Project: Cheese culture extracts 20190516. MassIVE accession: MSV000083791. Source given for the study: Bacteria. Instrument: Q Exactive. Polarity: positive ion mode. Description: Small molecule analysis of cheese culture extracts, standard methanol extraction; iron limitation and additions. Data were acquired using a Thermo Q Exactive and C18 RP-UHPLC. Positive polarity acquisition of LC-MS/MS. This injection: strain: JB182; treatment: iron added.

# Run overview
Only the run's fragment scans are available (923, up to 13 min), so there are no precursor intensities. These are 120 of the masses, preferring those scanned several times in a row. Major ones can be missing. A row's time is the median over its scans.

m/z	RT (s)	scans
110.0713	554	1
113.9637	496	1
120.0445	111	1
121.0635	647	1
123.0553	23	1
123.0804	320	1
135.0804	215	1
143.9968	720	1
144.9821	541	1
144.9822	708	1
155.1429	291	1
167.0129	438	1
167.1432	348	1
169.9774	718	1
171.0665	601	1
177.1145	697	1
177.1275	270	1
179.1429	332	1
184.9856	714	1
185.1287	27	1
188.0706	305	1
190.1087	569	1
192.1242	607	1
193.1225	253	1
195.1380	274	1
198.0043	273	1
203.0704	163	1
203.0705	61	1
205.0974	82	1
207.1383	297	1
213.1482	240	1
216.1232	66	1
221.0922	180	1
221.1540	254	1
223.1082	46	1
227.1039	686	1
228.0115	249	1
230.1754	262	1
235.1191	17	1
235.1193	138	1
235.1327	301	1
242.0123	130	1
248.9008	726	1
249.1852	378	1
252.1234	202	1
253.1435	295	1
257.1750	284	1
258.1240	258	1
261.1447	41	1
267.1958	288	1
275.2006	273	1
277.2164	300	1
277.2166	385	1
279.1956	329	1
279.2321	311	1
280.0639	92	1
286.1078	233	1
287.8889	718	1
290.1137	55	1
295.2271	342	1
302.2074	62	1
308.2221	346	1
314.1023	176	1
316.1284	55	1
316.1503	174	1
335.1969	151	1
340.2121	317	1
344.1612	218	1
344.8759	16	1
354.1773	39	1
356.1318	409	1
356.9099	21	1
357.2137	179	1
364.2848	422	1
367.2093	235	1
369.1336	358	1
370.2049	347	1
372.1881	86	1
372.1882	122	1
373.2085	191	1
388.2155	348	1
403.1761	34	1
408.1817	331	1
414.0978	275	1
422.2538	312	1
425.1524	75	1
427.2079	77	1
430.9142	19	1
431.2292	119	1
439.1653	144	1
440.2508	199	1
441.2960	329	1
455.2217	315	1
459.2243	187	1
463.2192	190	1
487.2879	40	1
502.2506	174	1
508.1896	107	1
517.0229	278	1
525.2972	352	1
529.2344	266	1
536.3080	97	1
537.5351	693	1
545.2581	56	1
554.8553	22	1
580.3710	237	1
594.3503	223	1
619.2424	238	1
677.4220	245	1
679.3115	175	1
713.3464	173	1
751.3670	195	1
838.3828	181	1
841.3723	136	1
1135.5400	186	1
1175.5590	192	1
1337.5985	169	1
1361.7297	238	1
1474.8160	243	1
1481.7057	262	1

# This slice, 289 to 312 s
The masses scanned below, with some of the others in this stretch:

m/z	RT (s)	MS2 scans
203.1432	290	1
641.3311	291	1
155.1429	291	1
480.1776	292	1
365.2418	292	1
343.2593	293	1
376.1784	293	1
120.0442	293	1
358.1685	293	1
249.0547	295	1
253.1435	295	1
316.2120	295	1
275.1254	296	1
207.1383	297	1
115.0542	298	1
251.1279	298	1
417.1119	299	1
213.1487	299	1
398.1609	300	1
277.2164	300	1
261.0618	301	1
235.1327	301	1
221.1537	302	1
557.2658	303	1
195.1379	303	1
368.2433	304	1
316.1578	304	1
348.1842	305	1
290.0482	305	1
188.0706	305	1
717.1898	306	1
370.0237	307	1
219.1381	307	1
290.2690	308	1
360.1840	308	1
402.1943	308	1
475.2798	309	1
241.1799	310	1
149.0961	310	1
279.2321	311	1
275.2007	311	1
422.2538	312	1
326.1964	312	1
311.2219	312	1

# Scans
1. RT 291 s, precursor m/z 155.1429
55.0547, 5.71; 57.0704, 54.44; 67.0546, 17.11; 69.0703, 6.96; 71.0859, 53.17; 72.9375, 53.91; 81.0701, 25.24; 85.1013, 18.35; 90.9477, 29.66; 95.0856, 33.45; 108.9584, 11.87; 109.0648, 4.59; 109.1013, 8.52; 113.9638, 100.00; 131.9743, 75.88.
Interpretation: The ion is C10H19O+. Some main peaks are unassigned, so the spectrum may be mixed.

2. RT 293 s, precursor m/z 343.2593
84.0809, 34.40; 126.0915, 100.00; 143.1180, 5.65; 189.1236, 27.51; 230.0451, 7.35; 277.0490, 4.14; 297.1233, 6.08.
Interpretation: Likely formula C18H34N2O4 ([M+H]+, ion C18H35N2O4+). Confidence 0.99. Class: Carboxylic acids and derivatives.
Candidates for C18H34N2O4 [M+H]+, with the chance of each:
- CCCCCCCCCC(=O)NC(CCCCNC(C)=O)C(=O)O (in silico): 17%
- CCCCCCCCCC(=O)NCCCCC(NC(C)=O)C(=O)O (in silico): 6%
- not listed: 77%
Peak formulas, by exact mass:
- 189.1236 C8H17N2O3+
- 143.1180 C7H15N2O+
- 126.0915 C7H12NO+
- 84.0809 C5H10N+

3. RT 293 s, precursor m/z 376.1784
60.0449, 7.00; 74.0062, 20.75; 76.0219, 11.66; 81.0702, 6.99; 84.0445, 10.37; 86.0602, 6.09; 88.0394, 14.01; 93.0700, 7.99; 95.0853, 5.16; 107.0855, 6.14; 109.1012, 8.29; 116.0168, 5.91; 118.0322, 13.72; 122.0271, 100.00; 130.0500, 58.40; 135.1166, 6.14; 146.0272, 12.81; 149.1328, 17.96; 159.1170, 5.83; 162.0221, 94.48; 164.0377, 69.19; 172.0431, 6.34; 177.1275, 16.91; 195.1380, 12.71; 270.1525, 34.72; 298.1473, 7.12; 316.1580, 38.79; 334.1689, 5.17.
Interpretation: Likely formula C17H29NO6S ([M+H]+, ion C17H30NO6S+). Confidence 0.95. Class: Carboxylic acids and derivatives.
Candidates for C17H29NO6S [M+H]+, with the chance of each:
- CC(=O)NC(CSC1CC(=O)OC1CCCCCCC(C)O)C(=O)O (in silico): 12%
- not listed: 88%
Peak formulas, by exact mass:
- 334.1689 C15H28NO5S+ (loss of C2H2O)
- 316.1580 C15H26NO4S+ (loss of C2H4O2)
- 298.1473 C15H24NO3S+ (loss of C2H6O3)
- 270.1525 C14H24NO2S+
- 195.1380 C12H19O2+
- 177.1275 C12H17O+
- 172.0431 C7H10NO2S+
- 164.0377 C5H10NO3S+
- 162.0221 C5H8NO3S+
- 159.1170 C12H15+
- 149.1328 C11H17+
- 146.0272 C5H8NO2S+
- 135.1166 C10H15+
- 130.0500 C5H8NO3+
- 122.0271 C3H8NO2S+
- 118.0322 C4H8NOS+
- 116.0168 C4H6NOS+
- 109.1012 C8H13+
- 107.0855 C8H11+
- 95.0853 C7H11+
- 93.0700 C7H9+
- 88.0394 C3H6NO2+
- 86.0602 C4H8NO+
- 84.0445 C4H6NO+
- 81.0702 C6H9+
- 76.0219 C2H6NS+
- 74.0062 C2H4NS+
- 60.0449 C2H6NO+

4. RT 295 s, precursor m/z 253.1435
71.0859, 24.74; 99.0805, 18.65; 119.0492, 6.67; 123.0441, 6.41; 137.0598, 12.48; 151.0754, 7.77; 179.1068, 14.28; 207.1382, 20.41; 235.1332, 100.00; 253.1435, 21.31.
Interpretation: Likely formula C14H20O4 ([M+H]+, ion C14H21O4+). Confidence 0.97.
Peak formulas, by exact mass:
- 253.1435 precursor
- 235.1332 C14H19O3+ (loss of H2O)
- 207.1382 C13H19O2+ (loss of CH2O2)
- 179.1068 C11H15O2+ (loss of C3H6O2)
- 151.0754 C9H11O2+
- 137.0598 C8H9O2+
- 123.0441 C7H7O2+
- 119.0492 C8H7O+
- 99.0805 C6H11O+
- 71.0859 C5H11+

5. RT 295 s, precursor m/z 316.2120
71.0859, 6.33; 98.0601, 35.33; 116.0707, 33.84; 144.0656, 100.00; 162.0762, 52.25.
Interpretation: C16H29NO5, seen as [M+H]+. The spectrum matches aminoadipic-acid-C10:0, CCCCCCCCCC(=O)NC(CCCC(=O)O)C(=O)O (MSI level 2). Regioisomers cannot be ruled out by MS2.
Peak formulas, by exact mass:
- 162.0762 C6H12NO4+ (piece *NC(CCCC(=O)O)C(=O)O)
- 144.0656 C6H10NO3+
- 116.0707 C5H10NO2+
- 98.0601 C5H8NO+
- 71.0859 C5H11+ (piece *CCCCC)

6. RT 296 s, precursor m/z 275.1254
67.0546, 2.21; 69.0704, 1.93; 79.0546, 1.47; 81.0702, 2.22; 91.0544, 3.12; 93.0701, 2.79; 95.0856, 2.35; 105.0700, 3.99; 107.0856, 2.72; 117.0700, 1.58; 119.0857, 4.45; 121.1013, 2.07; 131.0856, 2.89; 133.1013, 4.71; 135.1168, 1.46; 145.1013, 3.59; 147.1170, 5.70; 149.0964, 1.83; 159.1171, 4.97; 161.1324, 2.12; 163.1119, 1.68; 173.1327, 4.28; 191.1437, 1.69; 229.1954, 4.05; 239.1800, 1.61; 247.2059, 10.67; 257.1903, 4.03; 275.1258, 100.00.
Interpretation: Elutes with scan 4, and together they fit one molecule, C14H20O4, as [M+H]+ there and [M+Na]+ here. That would make the ion C14H20NaO4+.
Peak formulas, by exact mass:
- 275.1258 precursor
- 191.1437 C13H19O+ (loss of CHNaO3)
- 173.1327 C13H17+
- 163.1119 C11H15O+
- 161.1324 C12H17+
- 159.1171 C12H15+
- 149.0964 C10H13O+
- 147.1170 C11H15+
- 145.1013 C11H13+
- 135.1168 C10H15+
- 133.1013 C10H13+
- 131.0856 C10H11+
- 121.1013 C9H13+
- 119.0857 C9H11+
- 117.0700 C9H9+
- 107.0856 C8H11+
- 105.0700 C8H9+
- 95.0856 C7H11+
- 93.0701 C7H9+
- 91.0544 C7H7+
- 81.0702 C6H9+
- 79.0546 C6H7+
- 69.0704 C5H9+
- 67.0546 C5H7+

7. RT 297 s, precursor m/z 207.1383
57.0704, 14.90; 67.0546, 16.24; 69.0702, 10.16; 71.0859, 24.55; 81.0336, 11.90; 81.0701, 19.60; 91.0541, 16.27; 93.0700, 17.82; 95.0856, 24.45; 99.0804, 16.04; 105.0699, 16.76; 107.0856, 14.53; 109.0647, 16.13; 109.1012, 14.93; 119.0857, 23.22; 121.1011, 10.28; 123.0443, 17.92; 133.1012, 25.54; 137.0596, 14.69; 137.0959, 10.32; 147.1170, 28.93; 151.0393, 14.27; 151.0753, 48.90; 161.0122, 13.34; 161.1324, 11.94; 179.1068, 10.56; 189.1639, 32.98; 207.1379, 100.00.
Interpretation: The ion is C13H19O2+. Confidence 0.99.
Peak formulas, by exact mass:
- 207.1379 precursor
- 179.1068 C11H15O2+ (loss of C2H4)
- 161.1324 C12H17+ (loss of CH2O2)
- 151.0753 C9H11O2+ (loss of C4H8)
- 147.1170 C11H15+ (loss of C2H4O2)
- 137.0959 C9H13O+ (loss of C4H6O)
- 137.0596 C8H9O2+ (loss of C5H10)
- 133.1012 C10H13+ (loss of C3H6O2)
- 123.0443 C7H7O2+ (loss of C6H12)
- 121.1011 C9H13+ (loss of C4H6O2)
- 119.0857 C9H11+ (loss of C4H8O2)
- 109.1012 C8H13+ (loss of C5H6O2)
- 109.0647 C7H9O+ (loss of C6H10O)
- 107.0856 C8H11+
- 105.0699 C8H9+
- 99.0804 C6H11O+
- 95.0856 C7H11+
- 93.0700 C7H9+
- 91.0541 C7H7+
- 81.0701 C6H9+
- 81.0336 C5H5O+
- 71.0859 C5H11+
- 69.0702 C5H9+
- 67.0546 C5H7+
- 57.0704 C4H9+

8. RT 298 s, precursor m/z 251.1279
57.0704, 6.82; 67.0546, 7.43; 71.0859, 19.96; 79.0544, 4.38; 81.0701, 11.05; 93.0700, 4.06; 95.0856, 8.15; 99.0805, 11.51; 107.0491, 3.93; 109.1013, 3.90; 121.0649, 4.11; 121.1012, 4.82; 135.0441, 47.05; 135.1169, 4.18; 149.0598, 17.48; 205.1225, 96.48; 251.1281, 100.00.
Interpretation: Likely formula C14H18O4 ([M+H]+, ion C14H19O4+). Confidence 0.87.
Peak formulas, by exact mass:
- 251.1281 precursor
- 205.1225 C13H17O2+ (loss of CH2O2)
- 149.0598 C9H9O2+
- 135.1169 C10H15+
- 135.0441 C8H7O2+
- 121.1012 C9H13+
- 121.0649 C8H9O+
- 109.1013 C8H13+
- 107.0491 C7H7O+
- 99.0805 C6H11O+
- 95.0856 C7H11+
- 93.0700 C7H9+
- 81.0701 C6H9+
- 79.0544 C6H7+
- 71.0859 C5H11+
- 67.0546 C5H7+
- 57.0704 C4H9+

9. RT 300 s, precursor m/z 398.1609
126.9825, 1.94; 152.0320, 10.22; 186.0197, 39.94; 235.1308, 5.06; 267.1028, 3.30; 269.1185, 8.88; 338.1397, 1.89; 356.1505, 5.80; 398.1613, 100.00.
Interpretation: Likely formula C17H29NO6S ([M+Na]+, ion C17H29NNaO6S+). Confidence 0.99. Class: Carboxylic acids and derivatives.
Candidates for C17H29NO6S [M+Na]+, with the chance of each:
- CC(=O)NC(CSC1CC(=O)OC1CCCCCCC(C)O)C(=O)O (in silico): 7%
- CC(=O)NC(CSC1CC(=O)OC(CCCCCC(C)O)C1)C(=O)O (in silico): 3%
- not listed: 90%
Peak formulas, by exact mass:
- 398.1613 precursor
- 356.1505 C15H27NNaO5S+ (loss of C2H2O)
- 338.1397 C15H25NNaO4S+ (loss of C2H4O2)
- 269.1185 C12H22NaO3S+
- 267.1028 C12H20NaO3S+
- 235.1308 C12H20NaO3+
- 152.0320 C5H7NNaO3+
- 126.9825 C3H4NaO2S+

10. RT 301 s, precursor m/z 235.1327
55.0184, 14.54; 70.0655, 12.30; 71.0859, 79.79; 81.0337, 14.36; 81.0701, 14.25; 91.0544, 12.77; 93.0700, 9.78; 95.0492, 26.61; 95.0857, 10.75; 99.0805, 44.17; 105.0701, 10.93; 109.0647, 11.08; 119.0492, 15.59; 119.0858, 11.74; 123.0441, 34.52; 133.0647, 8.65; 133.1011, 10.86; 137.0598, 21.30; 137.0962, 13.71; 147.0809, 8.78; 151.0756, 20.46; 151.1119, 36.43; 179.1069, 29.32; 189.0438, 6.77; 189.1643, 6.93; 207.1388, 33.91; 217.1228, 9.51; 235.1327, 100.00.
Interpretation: The ion is best explained as C14H19O3+.
Peak formulas, by exact mass:
- 235.1327 precursor
- 217.1228 C14H17O2+ (loss of H2O)
- 207.1388 C13H19O2+ (loss of CO)
- 179.1069 C11H15O2+ (loss of C3H4O)
- 151.1119 C10H15O+ (loss of C4H4O2)
- 151.0756 C9H11O2+ (loss of C5H8O)
- 147.0809 C10H11O+ (loss of C4H8O2)
- 137.0962 C9H13O+ (loss of C5H6O2)
- 137.0598 C8H9O2+ (loss of C6H10O)
- 133.1011 C10H13+
- 133.0647 C9H9O+
- 123.0441 C7H7O2+
- 119.0858 C9H11+
- 119.0492 C8H7O+
- 109.0647 C7H9O+
- 105.0701 C8H9+
- 99.0805 C6H11O+
- 95.0857 C7H11+
- 95.0492 C6H7O+
- 93.0700 C7H9+
- 91.0544 C7H7+
- 81.0701 C6H9+
- 81.0337 C5H5O+
- 71.0859 C5H11+
- 55.0184 C3H3O+

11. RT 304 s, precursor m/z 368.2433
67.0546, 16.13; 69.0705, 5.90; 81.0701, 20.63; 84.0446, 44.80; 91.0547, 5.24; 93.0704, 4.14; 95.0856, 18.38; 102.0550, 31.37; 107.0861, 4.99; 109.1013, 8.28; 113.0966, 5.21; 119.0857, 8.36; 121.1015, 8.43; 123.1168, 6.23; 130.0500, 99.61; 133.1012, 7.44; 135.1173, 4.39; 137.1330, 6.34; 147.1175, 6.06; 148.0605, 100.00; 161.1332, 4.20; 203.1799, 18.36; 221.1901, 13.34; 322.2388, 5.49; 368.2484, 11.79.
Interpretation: Likely formula C20H33NO5 ([M+H]+, ion C20H34NO5+). Confidence 0.95. Class: Carboxylic acids and derivatives.
Peak formulas, by exact mass:
- 322.2388 C19H32NO3+ (loss of CH2O2)
- 221.1901 C15H25O+
- 203.1799 C15H23+
- 161.1332 C12H17+
- 148.0605 C5H10NO4+
- 147.1175 C11H15+
- 137.1330 C10H17+
- 135.1173 C10H15+
- 133.1012 C10H13+
- 130.0500 C5H8NO3+
- 123.1168 C9H15+
- 121.1015 C9H13+
- 119.0857 C9H11+
- 113.0966 C7H13O+
- 109.1013 C8H13+
- 107.0861 C8H11+
- 102.0550 C4H8NO2+
- 95.0856 C7H11+
- 93.0704 C7H9+
- 91.0547 C7H7+
- 84.0446 C4H6NO+
- 81.0701 C6H9+
- 69.0705 C5H9+
- 67.0546 C5H7+

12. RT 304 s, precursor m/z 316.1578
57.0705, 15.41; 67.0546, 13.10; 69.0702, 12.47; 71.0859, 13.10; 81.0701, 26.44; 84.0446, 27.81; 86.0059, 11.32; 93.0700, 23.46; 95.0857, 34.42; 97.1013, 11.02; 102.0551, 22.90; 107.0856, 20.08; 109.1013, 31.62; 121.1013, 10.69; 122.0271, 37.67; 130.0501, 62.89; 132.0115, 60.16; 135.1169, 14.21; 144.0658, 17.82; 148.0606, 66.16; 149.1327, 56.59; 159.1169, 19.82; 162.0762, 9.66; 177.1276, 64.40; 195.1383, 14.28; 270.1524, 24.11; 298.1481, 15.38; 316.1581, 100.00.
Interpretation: The ion is C15H26NO4S+. Confidence 0.99.
Peak formulas, by exact mass:
- 316.1581 precursor
- 298.1481 C15H24NO3S+ (loss of H2O)
- 270.1524 C14H24NO2S+ (loss of CH2O2)
- 195.1383 C12H19O2+
- 177.1276 C12H17O+
- 162.0762 C6H12NO4+
- 159.1169 C12H15+
- 149.1327 C11H17+
- 148.0606 C5H10NO4+
- 144.0658 C6H10NO3+
- 135.1169 C10H15+
- 132.0115 C4H6NO2S+
- 130.0501 C5H8NO3+
- 122.0271 C3H8NO2S+
- 121.1013 C9H13+
- 109.1013 C8H13+
- 107.0856 C8H11+
- 102.0551 C4H8NO2+
- 97.1013 C7H13+
- 95.0857 C7H11+
- 93.0700 C7H9+
- 86.0059 C3H4NS+
- 84.0446 C4H6NO+
- 81.0701 C6H9+
- 71.0859 C5H11+
- 69.0702 C5H9+
- 67.0546 C5H7+
- 57.0705 C4H9+

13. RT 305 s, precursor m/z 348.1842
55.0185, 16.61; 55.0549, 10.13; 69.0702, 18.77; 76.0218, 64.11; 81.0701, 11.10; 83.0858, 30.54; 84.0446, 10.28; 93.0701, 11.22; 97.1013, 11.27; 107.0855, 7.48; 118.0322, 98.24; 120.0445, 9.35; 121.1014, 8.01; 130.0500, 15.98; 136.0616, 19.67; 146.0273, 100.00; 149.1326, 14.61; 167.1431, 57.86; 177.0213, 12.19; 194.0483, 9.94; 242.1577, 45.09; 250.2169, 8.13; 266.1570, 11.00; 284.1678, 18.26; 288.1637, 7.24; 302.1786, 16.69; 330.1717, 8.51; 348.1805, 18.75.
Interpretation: Likely formula C16H29NO5S ([M+H]+, ion C16H30NO5S+). Confidence 0.97. Class: Carboxylic acids and derivatives.
Peak formulas, by exact mass:
- 348.1805 precursor
- 302.1786 C15H28NO3S+ (loss of CH2O2)
- 288.1637 C14H26NO3S+ (loss of C2H4O2)
- 284.1678 C15H26NO2S+ (loss of CH2O2 + H2O)
- 266.1570 C15H24NOS+
- 250.2169 C16H28NO+ (loss of H2O4S)
- 242.1577 C13H24NOS+
- 194.0483 C6H12NO4S+
- 177.0213 C6H9O4S+
- 167.1431 C11H19O+
- 149.1326 C11H17+
- 146.0273 C5H8NO2S+
- 130.0500 C5H8NO3+
- 121.1014 C9H13+
- 120.0445 C7H6NO+
- 118.0322 C4H8NOS+
- 107.0855 C8H11+
- 97.1013 C7H13+
- 93.0701 C7H9+
- 84.0446 C4H6NO+
- 83.0858 C6H11+
- 81.0701 C6H9+
- 76.0218 C2H6NS+
- 69.0702 C5H9+
- 55.0549 C4H7+
- 55.0185 C3H3O+

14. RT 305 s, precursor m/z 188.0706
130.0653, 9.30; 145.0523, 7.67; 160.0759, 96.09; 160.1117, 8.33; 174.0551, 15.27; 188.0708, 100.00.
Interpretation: The ion is C11H10NO2+. Confidence 0.99.
Peak formulas, by exact mass:
- 188.0708 precursor
- 174.0551 C10H8NO2+ (loss of CH2)
- 160.0759 C10H10NO+ (loss of CO)
- 130.0653 C9H8N+ (loss of C2H2O2)

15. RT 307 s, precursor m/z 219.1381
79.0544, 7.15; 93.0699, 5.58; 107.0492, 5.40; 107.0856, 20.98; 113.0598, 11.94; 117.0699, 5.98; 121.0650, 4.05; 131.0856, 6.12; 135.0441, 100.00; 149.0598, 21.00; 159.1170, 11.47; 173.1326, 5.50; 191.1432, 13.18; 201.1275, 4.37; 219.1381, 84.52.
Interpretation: The ion is C14H19O2+. Confidence 0.99.
Peak formulas, by exact mass:
- 219.1381 precursor
- 201.1275 C14H17O+ (loss of H2O)
- 191.1432 C13H19O+ (loss of CO)
- 173.1326 C13H17+ (loss of CH2O2)
- 159.1170 C12H15+ (loss of C2H4O2)
- 149.0598 C9H9O2+ (loss of C5H10)
- 135.0441 C8H7O2+ (loss of C6H12)
- 131.0856 C10H11+ (loss of C4H8O2)
- 121.0650 C8H9O+ (loss of C6H10O)
- 117.0699 C9H9+
- 113.0598 C6H9O2+
- 107.0856 C8H11+
- 107.0492 C7H7O+
- 93.0699 C7H9+
- 79.0544 C6H7+

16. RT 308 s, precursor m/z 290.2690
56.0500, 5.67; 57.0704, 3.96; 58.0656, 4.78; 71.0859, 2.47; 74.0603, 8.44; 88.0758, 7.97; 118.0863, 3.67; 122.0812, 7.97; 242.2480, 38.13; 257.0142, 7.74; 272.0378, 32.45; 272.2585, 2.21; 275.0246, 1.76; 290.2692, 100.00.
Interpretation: The ion is C16H36NO3+. Confidence 0.99. Class: Organonitrogen compounds.
Candidates for C16H35NO3 [M+H]+, with the chance of each:
- N,N-bis(2-hydroxyethyl)dodecan-1-amine oxide, CCCCCCCCCCCC[N+]([O-])(CCO)CCO: 49%
- not listed: 51%
Peak formulas, by exact mass:
- 290.2692 precursor
- 272.2585 C16H34NO2+ (loss of H2O)
- 242.2480 C15H32NO+ (loss of CH4O2)
- 122.0812 C4H12NO3+
- 118.0863 C5H12NO2+
- 88.0758 C4H10NO+
- 74.0603 C3H8NO+
- 71.0859 C5H11+
- 58.0656 C3H8N+
- 57.0704 C4H9+
- 56.0500 C3H6N+

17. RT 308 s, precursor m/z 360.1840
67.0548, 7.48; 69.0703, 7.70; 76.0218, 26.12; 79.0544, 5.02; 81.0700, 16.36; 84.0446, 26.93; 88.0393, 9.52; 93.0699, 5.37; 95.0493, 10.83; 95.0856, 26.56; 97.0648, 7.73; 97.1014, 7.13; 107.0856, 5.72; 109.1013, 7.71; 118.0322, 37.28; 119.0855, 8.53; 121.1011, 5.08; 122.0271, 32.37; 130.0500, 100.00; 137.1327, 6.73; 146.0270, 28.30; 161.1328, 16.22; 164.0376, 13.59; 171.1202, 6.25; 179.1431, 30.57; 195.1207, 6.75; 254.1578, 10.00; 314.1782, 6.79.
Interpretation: Likely formula C17H29NO5S ([M+H]+, ion C17H30NO5S+). Confidence 0.83. Class: Carboxylic acids and derivatives.
Candidates for C17H29NO5S [M+H]+, with the chance of each:
- CCCCCCCC=CC(CC(=O)O)SCC(NC(C)=O)C(=O)O (in silico): 10%
- CCCCCCCCC1OC(=O)CC1SCC(NC(C)=O)C(=O)O (in silico): 3%
- not listed: 87%
Peak formulas, by exact mass:
- 314.1782 C16H28NO3S+ (loss of CH2O2)
- 254.1578 C14H24NOS+
- 195.1207 C12H19S+
- 179.1431 C12H19O+
- 171.1202 C10H19S+
- 164.0376 C5H10NO3S+
- 161.1328 C12H17+
- 146.0270 C5H8NO2S+
- 137.1327 C10H17+
- 130.0500 C5H8NO3+
- 122.0271 C3H8NO2S+
- 121.1011 C9H13+
- 119.0855 C9H11+
- 118.0322 C4H8NOS+
- 109.1013 C8H13+
- 107.0856 C8H11+
- 97.1014 C7H13+
- 97.0648 C6H9O+
- 95.0856 C7H11+
- 95.0493 C6H7O+
- 93.0699 C7H9+
- 88.0393 C3H6NO2+
- 84.0446 C4H6NO+
- 81.0700 C6H9+
- 79.0544 C6H7+
- 76.0218 C2H6NS+
- 69.0703 C5H9+
- 67.0548 C5H7+

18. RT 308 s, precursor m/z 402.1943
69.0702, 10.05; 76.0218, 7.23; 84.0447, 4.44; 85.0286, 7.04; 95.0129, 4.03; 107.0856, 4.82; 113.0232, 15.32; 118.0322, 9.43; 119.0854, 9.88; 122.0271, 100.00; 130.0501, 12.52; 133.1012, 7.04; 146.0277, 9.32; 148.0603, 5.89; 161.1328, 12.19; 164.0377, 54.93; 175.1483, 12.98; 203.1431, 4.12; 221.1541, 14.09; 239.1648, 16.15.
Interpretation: The ion is C19H32NO6S+. Confidence 0.99. Class: Carboxylic acids and derivatives.
Peak formulas, by exact mass:
- 239.1648 C14H23O3+
- 221.1541 C14H21O2+
- 203.1431 C14H19O+
- 175.1483 C13H19+
- 164.0377 C5H10NO3S+
- 161.1328 C12H17+
- 148.0603 C5H10NO4+
- 146.0277 C5H8NO2S+
- 133.1012 C10H13+
- 130.0501 C5H8NO3+
- 122.0271 C3H8NO2S+
- 119.0854 C9H11+
- 118.0322 C4H8NOS+
- 113.0232 C5H5O3+
- 107.0856 C8H11+
- 95.0129 C5H3O2+
- 85.0286 C4H5O2+
- 84.0447 C4H6NO+
- 76.0218 C2H6NS+
- 69.0702 C5H9+

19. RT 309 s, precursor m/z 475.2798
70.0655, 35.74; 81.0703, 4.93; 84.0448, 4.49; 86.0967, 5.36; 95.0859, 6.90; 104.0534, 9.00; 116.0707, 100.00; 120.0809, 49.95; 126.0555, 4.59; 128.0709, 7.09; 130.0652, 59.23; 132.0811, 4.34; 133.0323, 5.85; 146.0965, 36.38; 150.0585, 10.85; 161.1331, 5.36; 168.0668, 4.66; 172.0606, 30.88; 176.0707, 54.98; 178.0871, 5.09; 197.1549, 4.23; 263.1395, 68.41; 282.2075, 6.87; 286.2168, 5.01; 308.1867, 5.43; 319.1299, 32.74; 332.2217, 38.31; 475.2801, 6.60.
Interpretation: Ion formula probably C26H39N2O6+. Confidence 0.53.
Peak formulas, by exact mass:
- 475.2801 precursor
- 332.2217 C20H30NO3+
- 319.1299 C16H19N2O5+
- 308.1867 C17H26NO4+
- 286.2168 C19H28NO+
- 282.2075 C16H28NO3+
- 263.1395 C14H19N2O3+
- 178.0871 C10H12NO2+
- 176.0707 C10H10NO2+
- 172.0606 C7H10NO4+
- 161.1331 C12H17+
- 146.0965 C10H12N+
- 132.0811 C9H10N+
- 130.0652 C9H8N+
- 128.0709 C6H10NO2+
- 126.0555 C6H8NO2+
- 120.0809 C8H10N+
- 116.0707 C5H10NO2+
- 95.0859 C7H11+
- 86.0967 C5H12N+
- 84.0448 C4H6NO+
- 81.0703 C6H9+
- 70.0655 C4H8N+

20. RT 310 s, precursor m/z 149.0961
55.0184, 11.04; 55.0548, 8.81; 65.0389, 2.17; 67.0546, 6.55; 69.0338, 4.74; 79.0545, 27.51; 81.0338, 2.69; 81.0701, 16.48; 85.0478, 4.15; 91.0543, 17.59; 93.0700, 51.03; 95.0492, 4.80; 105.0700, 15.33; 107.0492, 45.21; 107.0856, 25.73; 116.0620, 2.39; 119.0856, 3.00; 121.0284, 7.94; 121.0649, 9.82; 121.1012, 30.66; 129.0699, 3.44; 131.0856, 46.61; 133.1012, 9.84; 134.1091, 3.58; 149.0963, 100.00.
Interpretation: The ion is C10H13O+. May be an in-source fragment. Confidence 1.00.
Peak formulas, by exact mass:
- 149.0963 precursor
- 131.0856 C10H11+ (loss of H2O)
- 121.1012 C9H13+ (loss of CO)
- 121.0649 C8H9O+ (loss of C2H4)
- 119.0856 C9H11+ (loss of CH2O)
- 107.0856 C8H11+ (loss of C2H2O)
- 107.0492 C7H7O+ (loss of C3H6)
- 105.0700 C8H9+ (loss of C2H4O)
- 95.0492 C6H7O+ (loss of C4H6)
- 93.0700 C7H9+ (loss of C3H4O)
- 91.0543 C7H7+ (loss of C3H6O)
- 81.0701 C6H9+ (loss of C4H4O)
- 81.0338 C5H5O+ (loss of C5H8)
- 79.0545 C6H7+ (loss of C4H6O)
- 69.0338 C4H5O+ (loss of C6H8)
- 67.0546 C5H7+ (loss of C5H6O)
- 65.0389 C5H5+ (loss of C5H8O)
- 55.0548 C4H7+ (loss of C6H6O)
- 55.0184 C3H3O+ (loss of C7H10)

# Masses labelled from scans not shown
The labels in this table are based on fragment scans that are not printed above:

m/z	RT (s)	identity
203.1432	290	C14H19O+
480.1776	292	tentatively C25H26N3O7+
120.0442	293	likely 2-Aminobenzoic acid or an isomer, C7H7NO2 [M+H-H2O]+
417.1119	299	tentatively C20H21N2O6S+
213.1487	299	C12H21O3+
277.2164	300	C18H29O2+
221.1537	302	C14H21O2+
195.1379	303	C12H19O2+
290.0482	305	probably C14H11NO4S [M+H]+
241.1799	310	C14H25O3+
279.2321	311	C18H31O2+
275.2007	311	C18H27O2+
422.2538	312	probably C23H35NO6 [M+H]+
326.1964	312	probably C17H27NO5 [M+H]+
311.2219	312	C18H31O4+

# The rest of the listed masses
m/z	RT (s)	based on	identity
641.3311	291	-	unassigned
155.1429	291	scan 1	probably C10H19O+ (the spectrum may be mixed)
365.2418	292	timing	probably [M+Na]+ of the molecule that gives 343.2593 (C18H34N2O4)
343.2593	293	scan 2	probably C18H34N2O4 [M+H]+
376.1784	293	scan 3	probably C17H29NO6S [M+H]+
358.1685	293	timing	probably [M+H-H2O]+ of the molecule that gives 376.1784 (C17H29NO6S)
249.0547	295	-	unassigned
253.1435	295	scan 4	probably C14H20O4 [M+H]+
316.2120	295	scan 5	putatively aminoadipic-acid-C10:0, C16H29NO5 [M+H]+
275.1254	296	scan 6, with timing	probably [M+Na]+ of the molecule that gives 253.1435 (C14H20O4)
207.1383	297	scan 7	C13H19O2+
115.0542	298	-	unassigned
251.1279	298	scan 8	probably C14H18O4 [M+H]+
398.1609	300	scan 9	probably C17H29NO6S [M+Na]+
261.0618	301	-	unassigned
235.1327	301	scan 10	C14H19O3+
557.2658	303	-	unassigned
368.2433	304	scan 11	probably C20H33NO5 [M+H]+
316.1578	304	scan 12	C15H26NO4S+
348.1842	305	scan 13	probably C16H29NO5S [M+H]+
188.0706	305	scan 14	C11H10NO2+
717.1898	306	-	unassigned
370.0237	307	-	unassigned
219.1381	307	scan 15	C14H19O2+
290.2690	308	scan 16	C16H36NO3+
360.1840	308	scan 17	probably C17H29NO5S [M+H]+
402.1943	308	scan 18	C19H32NO6S+
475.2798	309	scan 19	tentatively C26H39N2O6+
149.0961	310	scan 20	C10H13O+

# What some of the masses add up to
- At 293 s, 2 masses probably come from one molecule, C18H34N2O4: 343.2593 [M+H]+ and 365.2418 [M+Na]+.
- At 293 s, 2 masses probably come from one molecule, C17H29NO6S: 376.1784 [M+H]+ and 358.1685 [M+H-H2O]+.
- At 295 s, 2 masses probably come from one molecule, C14H20O4: 253.1435 [M+H]+ and 275.1254 [M+Na]+.